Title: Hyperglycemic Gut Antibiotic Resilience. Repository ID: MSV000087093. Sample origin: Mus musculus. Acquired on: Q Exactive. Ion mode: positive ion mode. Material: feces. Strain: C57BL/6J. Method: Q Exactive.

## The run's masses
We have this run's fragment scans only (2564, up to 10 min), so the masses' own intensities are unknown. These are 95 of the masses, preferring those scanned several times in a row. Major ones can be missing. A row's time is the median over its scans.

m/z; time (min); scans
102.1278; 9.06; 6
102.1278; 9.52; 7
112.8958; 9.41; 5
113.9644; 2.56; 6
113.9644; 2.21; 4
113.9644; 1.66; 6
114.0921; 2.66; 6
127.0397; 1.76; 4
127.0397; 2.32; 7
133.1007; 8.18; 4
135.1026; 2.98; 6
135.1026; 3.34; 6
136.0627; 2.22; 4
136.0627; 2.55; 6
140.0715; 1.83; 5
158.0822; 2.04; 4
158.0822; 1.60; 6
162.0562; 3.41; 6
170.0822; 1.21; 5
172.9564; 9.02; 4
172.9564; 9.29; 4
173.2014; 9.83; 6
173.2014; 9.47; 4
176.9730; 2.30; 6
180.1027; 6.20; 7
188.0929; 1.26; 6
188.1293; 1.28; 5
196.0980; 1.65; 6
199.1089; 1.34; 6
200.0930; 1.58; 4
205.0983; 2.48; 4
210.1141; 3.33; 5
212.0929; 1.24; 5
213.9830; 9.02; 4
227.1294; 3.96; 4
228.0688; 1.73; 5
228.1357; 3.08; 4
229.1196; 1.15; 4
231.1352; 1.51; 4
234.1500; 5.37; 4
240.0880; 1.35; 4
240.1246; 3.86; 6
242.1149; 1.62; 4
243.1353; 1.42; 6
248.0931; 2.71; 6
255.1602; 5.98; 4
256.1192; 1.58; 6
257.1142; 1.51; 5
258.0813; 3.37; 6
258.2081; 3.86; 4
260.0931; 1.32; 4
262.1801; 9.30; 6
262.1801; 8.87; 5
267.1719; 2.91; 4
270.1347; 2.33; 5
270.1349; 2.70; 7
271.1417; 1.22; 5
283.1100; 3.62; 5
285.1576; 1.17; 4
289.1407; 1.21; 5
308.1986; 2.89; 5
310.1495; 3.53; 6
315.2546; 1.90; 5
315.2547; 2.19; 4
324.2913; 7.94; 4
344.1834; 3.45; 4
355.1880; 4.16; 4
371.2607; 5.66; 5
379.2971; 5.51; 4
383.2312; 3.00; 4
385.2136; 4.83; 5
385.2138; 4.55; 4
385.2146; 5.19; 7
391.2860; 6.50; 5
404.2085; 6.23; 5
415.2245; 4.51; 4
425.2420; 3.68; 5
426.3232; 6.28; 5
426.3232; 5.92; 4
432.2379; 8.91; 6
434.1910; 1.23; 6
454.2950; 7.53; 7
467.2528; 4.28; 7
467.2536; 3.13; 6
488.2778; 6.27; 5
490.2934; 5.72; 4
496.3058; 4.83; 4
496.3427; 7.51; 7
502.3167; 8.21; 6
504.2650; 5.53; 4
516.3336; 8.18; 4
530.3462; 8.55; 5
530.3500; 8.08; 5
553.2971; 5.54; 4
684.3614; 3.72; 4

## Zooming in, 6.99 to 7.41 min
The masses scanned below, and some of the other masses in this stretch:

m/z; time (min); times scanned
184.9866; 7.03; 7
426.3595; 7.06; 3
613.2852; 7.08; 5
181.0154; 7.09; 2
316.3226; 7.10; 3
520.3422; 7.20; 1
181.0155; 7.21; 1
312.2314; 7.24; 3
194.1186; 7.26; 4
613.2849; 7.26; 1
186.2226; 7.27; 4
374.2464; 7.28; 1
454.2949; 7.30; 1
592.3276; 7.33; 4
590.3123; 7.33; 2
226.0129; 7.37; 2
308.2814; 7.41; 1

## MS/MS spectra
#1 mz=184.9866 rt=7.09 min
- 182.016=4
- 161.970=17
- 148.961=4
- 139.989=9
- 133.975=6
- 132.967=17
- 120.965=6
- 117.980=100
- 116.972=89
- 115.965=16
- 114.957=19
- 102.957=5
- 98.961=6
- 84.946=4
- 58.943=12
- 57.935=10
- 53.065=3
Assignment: Reads as inorganic or metal-containing ion. Confidence 0.80.

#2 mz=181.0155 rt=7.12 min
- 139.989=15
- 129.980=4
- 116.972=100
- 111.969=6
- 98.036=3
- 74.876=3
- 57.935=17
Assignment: Reads as inorganic or metal-containing ion. Confidence 0.80.

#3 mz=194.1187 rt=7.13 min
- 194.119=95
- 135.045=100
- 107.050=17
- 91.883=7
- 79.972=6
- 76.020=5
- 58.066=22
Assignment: Tentatively (4-carboxyphenyl)methyl-trimethylazanium, C[N+](C)(C)Cc1ccc(C(=O)O)cc1 (C11H16NO2, [M]+). Confidence 0.57.
Ranked candidates for C11H16NO2 [M]+: (4-carboxyphenyl)methyl-trimethylazanium, C[N+](C)(C)Cc1ccc(C(=O)O)cc1: 0.57; (3-carboxyphenyl)methyl-trimethylazanium, C[N+](C)(C)Cc1cccc(C(=O)O)c1: 0.06; other: 0.37
Peak assignments: m/z 58.066 C3H8N+ (loss of C8H8O2); m/z 107.050 C7H7O+ (loss of C4H9NO); m/z 135.045 C8H7O2+ (loss of C3H9N); m/z 194.119 precursor

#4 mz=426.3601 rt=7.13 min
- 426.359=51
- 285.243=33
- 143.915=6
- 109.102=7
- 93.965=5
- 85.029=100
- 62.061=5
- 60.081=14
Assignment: Composition C25H48NO4+; not identified further. A better scan would help confirm this. Confidence 0.90.
Peak assignments: m/z 60.081 C3H10N+; m/z 62.061 C2H8NO+; m/z 85.029 C4H5O2+; m/z 109.102 C8H13+; m/z 285.243 C17H33O3+ (loss of C8H15NO); m/z 426.359 precursor

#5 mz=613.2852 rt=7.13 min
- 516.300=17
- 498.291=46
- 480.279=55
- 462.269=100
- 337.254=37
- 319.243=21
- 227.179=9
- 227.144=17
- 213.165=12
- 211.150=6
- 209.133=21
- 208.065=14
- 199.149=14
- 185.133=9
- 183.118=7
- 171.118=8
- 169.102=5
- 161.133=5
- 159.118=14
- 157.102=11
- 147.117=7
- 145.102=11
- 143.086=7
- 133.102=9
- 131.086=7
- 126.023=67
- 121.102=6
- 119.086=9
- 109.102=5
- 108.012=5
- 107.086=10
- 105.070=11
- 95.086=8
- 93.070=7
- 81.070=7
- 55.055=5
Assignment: Composition C26H49N2O10S2+; not identified further. Confidence 0.97. Likely class: Steroids and steroid derivatives.
Peak assignments: m/z 55.055 C4H7+; m/z 81.070 C6H9+; m/z 93.070 C7H9+; m/z 95.086 C7H11+; m/z 105.070 C8H9+; m/z 107.086 C8H11+; m/z 108.012 C2H6NO2S+; m/z 109.102 C8H13+; m/z 119.086 C9H11+; m/z 121.102 C9H13+; m/z 126.023 C2H8NO3S+; m/z 131.086 C10H11+; m/z 133.102 C10H13+; m/z 143.086 C11H11+; m/z 145.102 C11H13+; m/z 147.117 C11H15+; m/z 157.102 C12H13+; m/z 159.118 C12H15+; m/z 161.133 C12H17+; m/z 169.102 C13H13+; m/z 171.118 C13H15+; m/z 183.118 C14H15+; m/z 185.133 C14H17+; m/z 199.149 C15H19+; m/z 208.065 C7H14NO4S+; m/z 211.150 C16H19+; m/z 213.165 C16H21+; m/z 227.144 C16H19O+; m/z 516.300 C26H46NO7S+ (loss of H3NO3S)

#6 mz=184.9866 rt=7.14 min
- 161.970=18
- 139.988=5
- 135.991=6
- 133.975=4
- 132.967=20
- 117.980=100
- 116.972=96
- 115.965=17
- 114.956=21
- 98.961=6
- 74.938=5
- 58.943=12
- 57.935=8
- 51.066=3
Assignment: Reads as inorganic or metal-containing ion. Confidence 0.80.

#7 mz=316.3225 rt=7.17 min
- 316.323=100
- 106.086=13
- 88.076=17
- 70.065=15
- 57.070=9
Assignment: Likely formula C19H41NO2 ([M+H]+, ion C19H42NO2+). Confidence 0.88.
Ranked candidates: 2-[2-hydroxyethyl(pentadecyl)amino]ethanol, CCCCCCCCCCCCCCCN(CCO)CCO as [M+H]+: 0.42; FA 19:0, CCCCCCCCCCCCCCCCCCC(=O)O as [M+NH4]+: 0.17; Methyl stearate, CCCCCCCCCCCCCCCCCC(=O)OC as [M+NH4]+: 0.14; other: 0.27
Peak assignments: m/z 57.070 C4H9+; m/z 70.065 C4H8N+; m/z 88.076 C4H10NO+; m/z 106.086 C4H12NO2+; m/z 316.323 precursor

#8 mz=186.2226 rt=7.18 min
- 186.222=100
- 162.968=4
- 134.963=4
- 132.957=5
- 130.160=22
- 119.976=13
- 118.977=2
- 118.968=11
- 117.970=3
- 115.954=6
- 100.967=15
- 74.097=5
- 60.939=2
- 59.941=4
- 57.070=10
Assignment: Composition C12H28N+; not identified further.

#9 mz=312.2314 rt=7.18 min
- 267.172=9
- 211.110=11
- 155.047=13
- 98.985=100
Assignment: Likely formula C14H31O4P ([M+NH4]+, ion C14H35NO4P+). Confidence 0.72. Likely class: Organic phosphoric acids and derivatives.
Ranked candidates for C14H31O4P [M+NH4]+: dibutyl hexyl phosphate, CCCCCCOP(=O)(OCCCC)OCCCC: 0.11; butyl ethyl octyl phosphate, CCCCCCCCOP(=O)(OCC)OCCCC: 0.04; other: 0.85
Peak assignments: m/z 98.985 H4O4P+; m/z 155.047 C4H12O4P+ (loss of C10H23N); m/z 211.110 C8H20O4P+ (loss of C6H15N); m/z 267.172 C12H28O4P+ (loss of C2H7N)

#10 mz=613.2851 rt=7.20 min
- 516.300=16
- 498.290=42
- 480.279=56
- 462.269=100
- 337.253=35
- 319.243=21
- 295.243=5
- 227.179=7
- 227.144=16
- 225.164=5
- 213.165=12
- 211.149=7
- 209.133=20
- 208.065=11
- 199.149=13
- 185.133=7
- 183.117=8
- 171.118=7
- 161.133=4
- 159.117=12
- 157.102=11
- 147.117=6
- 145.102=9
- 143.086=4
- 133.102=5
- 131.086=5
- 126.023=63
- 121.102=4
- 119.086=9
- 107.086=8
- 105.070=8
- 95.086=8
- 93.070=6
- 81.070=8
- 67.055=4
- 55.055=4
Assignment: Tentatively 3-Sulfocholyltaurine, CC(CCC(=O)NCCS(=O)(=O)O)C1CCC2C3C(O)CC4CC(OS(=O)(=O)O)CCC4(C)C3CC(O)C12C or a related isomer (C26H45NO10S2, [M+NH4]+). Confidence 0.52. Likely class: Steroids and steroid derivatives.
Ranked candidates for C26H45NO10S2 [M+NH4]+: 3-Sulfocholyltaurine, CC(CCC(=O)NCCS(=O)(=O)O)C1CCC2C3C(O)CC4CC(OS(=O)(=O)O)CCC4(C)C3CC(O)C12C: 0.26; CC(CCC(=O)NCCS(=O)(=O)O)C1CCC2C3C(OS(=O)(=O)O)CC4CC(O)CCC4(C)C3CC(O)C12C: 0.16; other: 0.58
Peak assignments: m/z 81.070 C6H9+; m/z 93.070 C7H9+; m/z 95.086 C7H11+; m/z 105.070 C8H9+; m/z 107.086 C8H11+; m/z 119.086 C9H11+; m/z 121.102 C9H13+; m/z 126.023 C2H8NO3S+; m/z 131.086 C10H11+; m/z 133.102 C10H13+; m/z 143.086 C11H11+; m/z 145.102 C11H13+; m/z 147.117 C11H15+; m/z 157.102 C12H13+; m/z 159.117 C12H15+; m/z 161.133 C12H17+; m/z 171.118 C13H15+; m/z 183.117 C14H15+; m/z 185.133 C14H17+; m/z 199.149 C15H19+; m/z 208.065 C7H14NO4S+; m/z 211.149 C16H19+; m/z 213.165 C16H21+; m/z 225.164 C17H21+; m/z 227.144 C16H19O+; m/z 295.243 C22H31+; m/z 516.300 C26H46NO7S+ (loss of H3NO3S)

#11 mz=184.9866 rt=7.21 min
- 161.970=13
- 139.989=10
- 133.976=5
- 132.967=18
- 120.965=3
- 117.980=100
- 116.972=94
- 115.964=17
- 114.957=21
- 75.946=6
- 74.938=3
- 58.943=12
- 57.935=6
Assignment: Reads as inorganic or metal-containing ion. Confidence 0.80.

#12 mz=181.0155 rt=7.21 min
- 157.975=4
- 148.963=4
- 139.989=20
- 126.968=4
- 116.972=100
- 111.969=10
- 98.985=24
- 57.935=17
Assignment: Reads as inorganic or metal-containing ion. Confidence 0.80.

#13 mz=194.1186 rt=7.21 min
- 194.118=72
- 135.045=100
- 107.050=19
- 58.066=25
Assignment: Tentatively (4-carboxyphenyl)methyl-trimethylazanium, C[N+](C)(C)Cc1ccc(C(=O)O)cc1 (C11H16NO2, [M]+). Confidence 0.58.
Ranked candidates for C11H16NO2 [M]+: (4-carboxyphenyl)methyl-trimethylazanium, C[N+](C)(C)Cc1ccc(C(=O)O)cc1: 0.58; (3-carboxyphenyl)methyl-trimethylazanium, C[N+](C)(C)Cc1cccc(C(=O)O)c1: 0.06; other: 0.36
Peak assignments: m/z 58.066 C3H8N+ (loss of C8H8O2); m/z 107.050 C7H7O+ (loss of C4H9NO); m/z 135.045 C8H7O2+ (loss of C3H9N); m/z 194.118 precursor

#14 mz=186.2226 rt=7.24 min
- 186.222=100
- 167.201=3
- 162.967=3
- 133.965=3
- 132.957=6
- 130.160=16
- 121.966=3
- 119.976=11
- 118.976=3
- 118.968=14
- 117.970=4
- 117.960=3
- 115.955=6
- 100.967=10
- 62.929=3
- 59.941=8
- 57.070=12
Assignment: Composition C12H28N+; not identified further.

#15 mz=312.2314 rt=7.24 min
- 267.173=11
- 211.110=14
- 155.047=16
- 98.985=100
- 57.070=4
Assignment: Likely formula C14H31O4P ([M+NH4]+, ion C14H35NO4P+). Confidence 0.72.
Ranked candidates for C14H31O4P [M+NH4]+: dibutyl hexyl phosphate, CCCCCCOP(=O)(OCCCC)OCCCC: 0.11; butyl ethyl octyl phosphate, CCCCCCCCOP(=O)(OCC)OCCCC: 0.04; other: 0.85
Peak assignments: m/z 98.985 H4O4P+; m/z 155.047 C4H12O4P+ (loss of C10H23N); m/z 211.110 C8H20O4P+ (loss of C6H15N); m/z 267.173 C12H28O4P+ (loss of C2H7N)

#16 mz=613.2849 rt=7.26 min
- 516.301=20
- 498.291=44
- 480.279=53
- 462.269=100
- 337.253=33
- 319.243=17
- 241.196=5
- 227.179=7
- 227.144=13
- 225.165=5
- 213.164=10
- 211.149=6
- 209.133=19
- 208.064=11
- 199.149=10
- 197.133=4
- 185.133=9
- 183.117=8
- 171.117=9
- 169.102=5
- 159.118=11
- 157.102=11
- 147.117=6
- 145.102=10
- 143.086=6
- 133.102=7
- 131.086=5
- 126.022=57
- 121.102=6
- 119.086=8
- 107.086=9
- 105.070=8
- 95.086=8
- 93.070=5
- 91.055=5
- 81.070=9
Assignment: Tentatively 3-Sulfocholyltaurine, CC(CCC(=O)NCCS(=O)(=O)O)C1CCC2C3C(O)CC4CC(OS(=O)(=O)O)CCC4(C)C3CC(O)C12C or a related isomer (C26H45NO10S2, [M+NH4]+). Confidence 0.52.
Ranked candidates for C26H45NO10S2 [M+NH4]+: 3-Sulfocholyltaurine, CC(CCC(=O)NCCS(=O)(=O)O)C1CCC2C3C(O)CC4CC(OS(=O)(=O)O)CCC4(C)C3CC(O)C12C: 0.26; CC(CCC(=O)NCCS(=O)(=O)O)C1CCC2C3C(OS(=O)(=O)O)CC4CC(O)CCC4(C)C3CC(O)C12C: 0.16; other: 0.58
Peak assignments: m/z 81.070 C6H9+; m/z 91.055 C7H7+; m/z 93.070 C7H9+; m/z 95.086 C7H11+; m/z 105.070 C8H9+; m/z 107.086 C8H11+; m/z 119.086 C9H11+; m/z 121.102 C9H13+; m/z 126.022 C2H8NO3S+; m/z 131.086 C10H11+; m/z 133.102 C10H13+; m/z 143.086 C11H11+; m/z 145.102 C11H13+; m/z 147.117 C11H15+; m/z 157.102 C12H13+; m/z 159.118 C12H15+; m/z 169.102 C13H13+; m/z 171.117 C13H15+; m/z 183.117 C14H15+; m/z 185.133 C14H17+; m/z 197.133 C15H17+; m/z 199.149 C15H19+; m/z 208.064 C7H14NO4S+; m/z 211.149 C16H19+; m/z 213.164 C16H21+; m/z 225.165 C17H21+; m/z 227.144 C16H19O+; m/z 241.196 C18H25+; m/z 516.301 C26H46NO7S+ (loss of H3NO3S)

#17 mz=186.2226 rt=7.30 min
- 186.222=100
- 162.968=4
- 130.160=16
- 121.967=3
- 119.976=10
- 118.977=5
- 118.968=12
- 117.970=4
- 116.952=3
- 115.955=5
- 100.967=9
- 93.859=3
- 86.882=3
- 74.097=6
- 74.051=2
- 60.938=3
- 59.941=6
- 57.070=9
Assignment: Composition C12H28N+; not identified further.

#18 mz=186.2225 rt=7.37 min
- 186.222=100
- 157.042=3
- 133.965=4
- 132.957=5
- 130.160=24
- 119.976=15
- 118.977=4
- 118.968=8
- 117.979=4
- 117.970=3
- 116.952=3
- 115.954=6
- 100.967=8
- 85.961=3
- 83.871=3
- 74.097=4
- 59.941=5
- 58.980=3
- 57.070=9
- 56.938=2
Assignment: Composition C12H28N+; not identified further.

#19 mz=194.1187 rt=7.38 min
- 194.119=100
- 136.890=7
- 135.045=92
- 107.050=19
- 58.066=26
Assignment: Tentatively (4-carboxyphenyl)methyl-trimethylazanium, C[N+](C)(C)Cc1ccc(C(=O)O)cc1 (C11H16NO2, [M]+). Confidence 0.58.
Ranked candidates for C11H16NO2 [M]+: (4-carboxyphenyl)methyl-trimethylazanium, C[N+](C)(C)Cc1ccc(C(=O)O)cc1: 0.58; (3-carboxyphenyl)methyl-trimethylazanium, C[N+](C)(C)Cc1cccc(C(=O)O)c1: 0.06; other: 0.36
Peak assignments: m/z 58.066 C3H8N+ (loss of C8H8O2); m/z 107.050 C7H7O+ (loss of C4H9NO); m/z 135.045 C8H7O2+ (loss of C3H9N); m/z 194.119 precursor

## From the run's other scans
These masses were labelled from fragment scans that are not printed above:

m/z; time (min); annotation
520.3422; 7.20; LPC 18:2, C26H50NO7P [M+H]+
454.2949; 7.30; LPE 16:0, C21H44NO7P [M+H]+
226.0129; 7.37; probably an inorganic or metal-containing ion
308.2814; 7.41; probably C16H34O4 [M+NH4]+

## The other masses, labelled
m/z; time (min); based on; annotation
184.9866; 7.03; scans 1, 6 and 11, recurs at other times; probably an inorganic or metal-containing ion (perhaps background, or a peak's tail)
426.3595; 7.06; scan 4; probably C25H48NO4+
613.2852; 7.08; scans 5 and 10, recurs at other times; tentatively 3-Sulfocholyltaurine or an isomer, C26H45NO10S2 [M+NH4]+ (perhaps background, or a peak's tail)
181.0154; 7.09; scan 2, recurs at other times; probably an inorganic or metal-containing ion (perhaps background, or a peak's tail)
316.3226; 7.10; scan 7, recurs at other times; probably C19H41NO2 [M+H]+ (perhaps background, or a peak's tail)
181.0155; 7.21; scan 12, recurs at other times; probably an inorganic or metal-containing ion (perhaps background, or a peak's tail)
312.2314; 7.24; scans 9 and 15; probably C14H31O4P [M+NH4]+
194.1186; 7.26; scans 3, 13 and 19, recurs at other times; tentatively (4-carboxyphenyl)methyl-trimethylazanium, C11H16NO2 [M]+, usually a lab contaminant (perhaps background, or a peak's tail)
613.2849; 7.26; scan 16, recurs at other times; tentatively 3-Sulfocholyltaurine or an isomer, C26H45NO10S2 [M+NH4]+ (perhaps background, or a peak's tail)
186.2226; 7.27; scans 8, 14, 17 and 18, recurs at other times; probably C12H28N+ (perhaps background, or a peak's tail)
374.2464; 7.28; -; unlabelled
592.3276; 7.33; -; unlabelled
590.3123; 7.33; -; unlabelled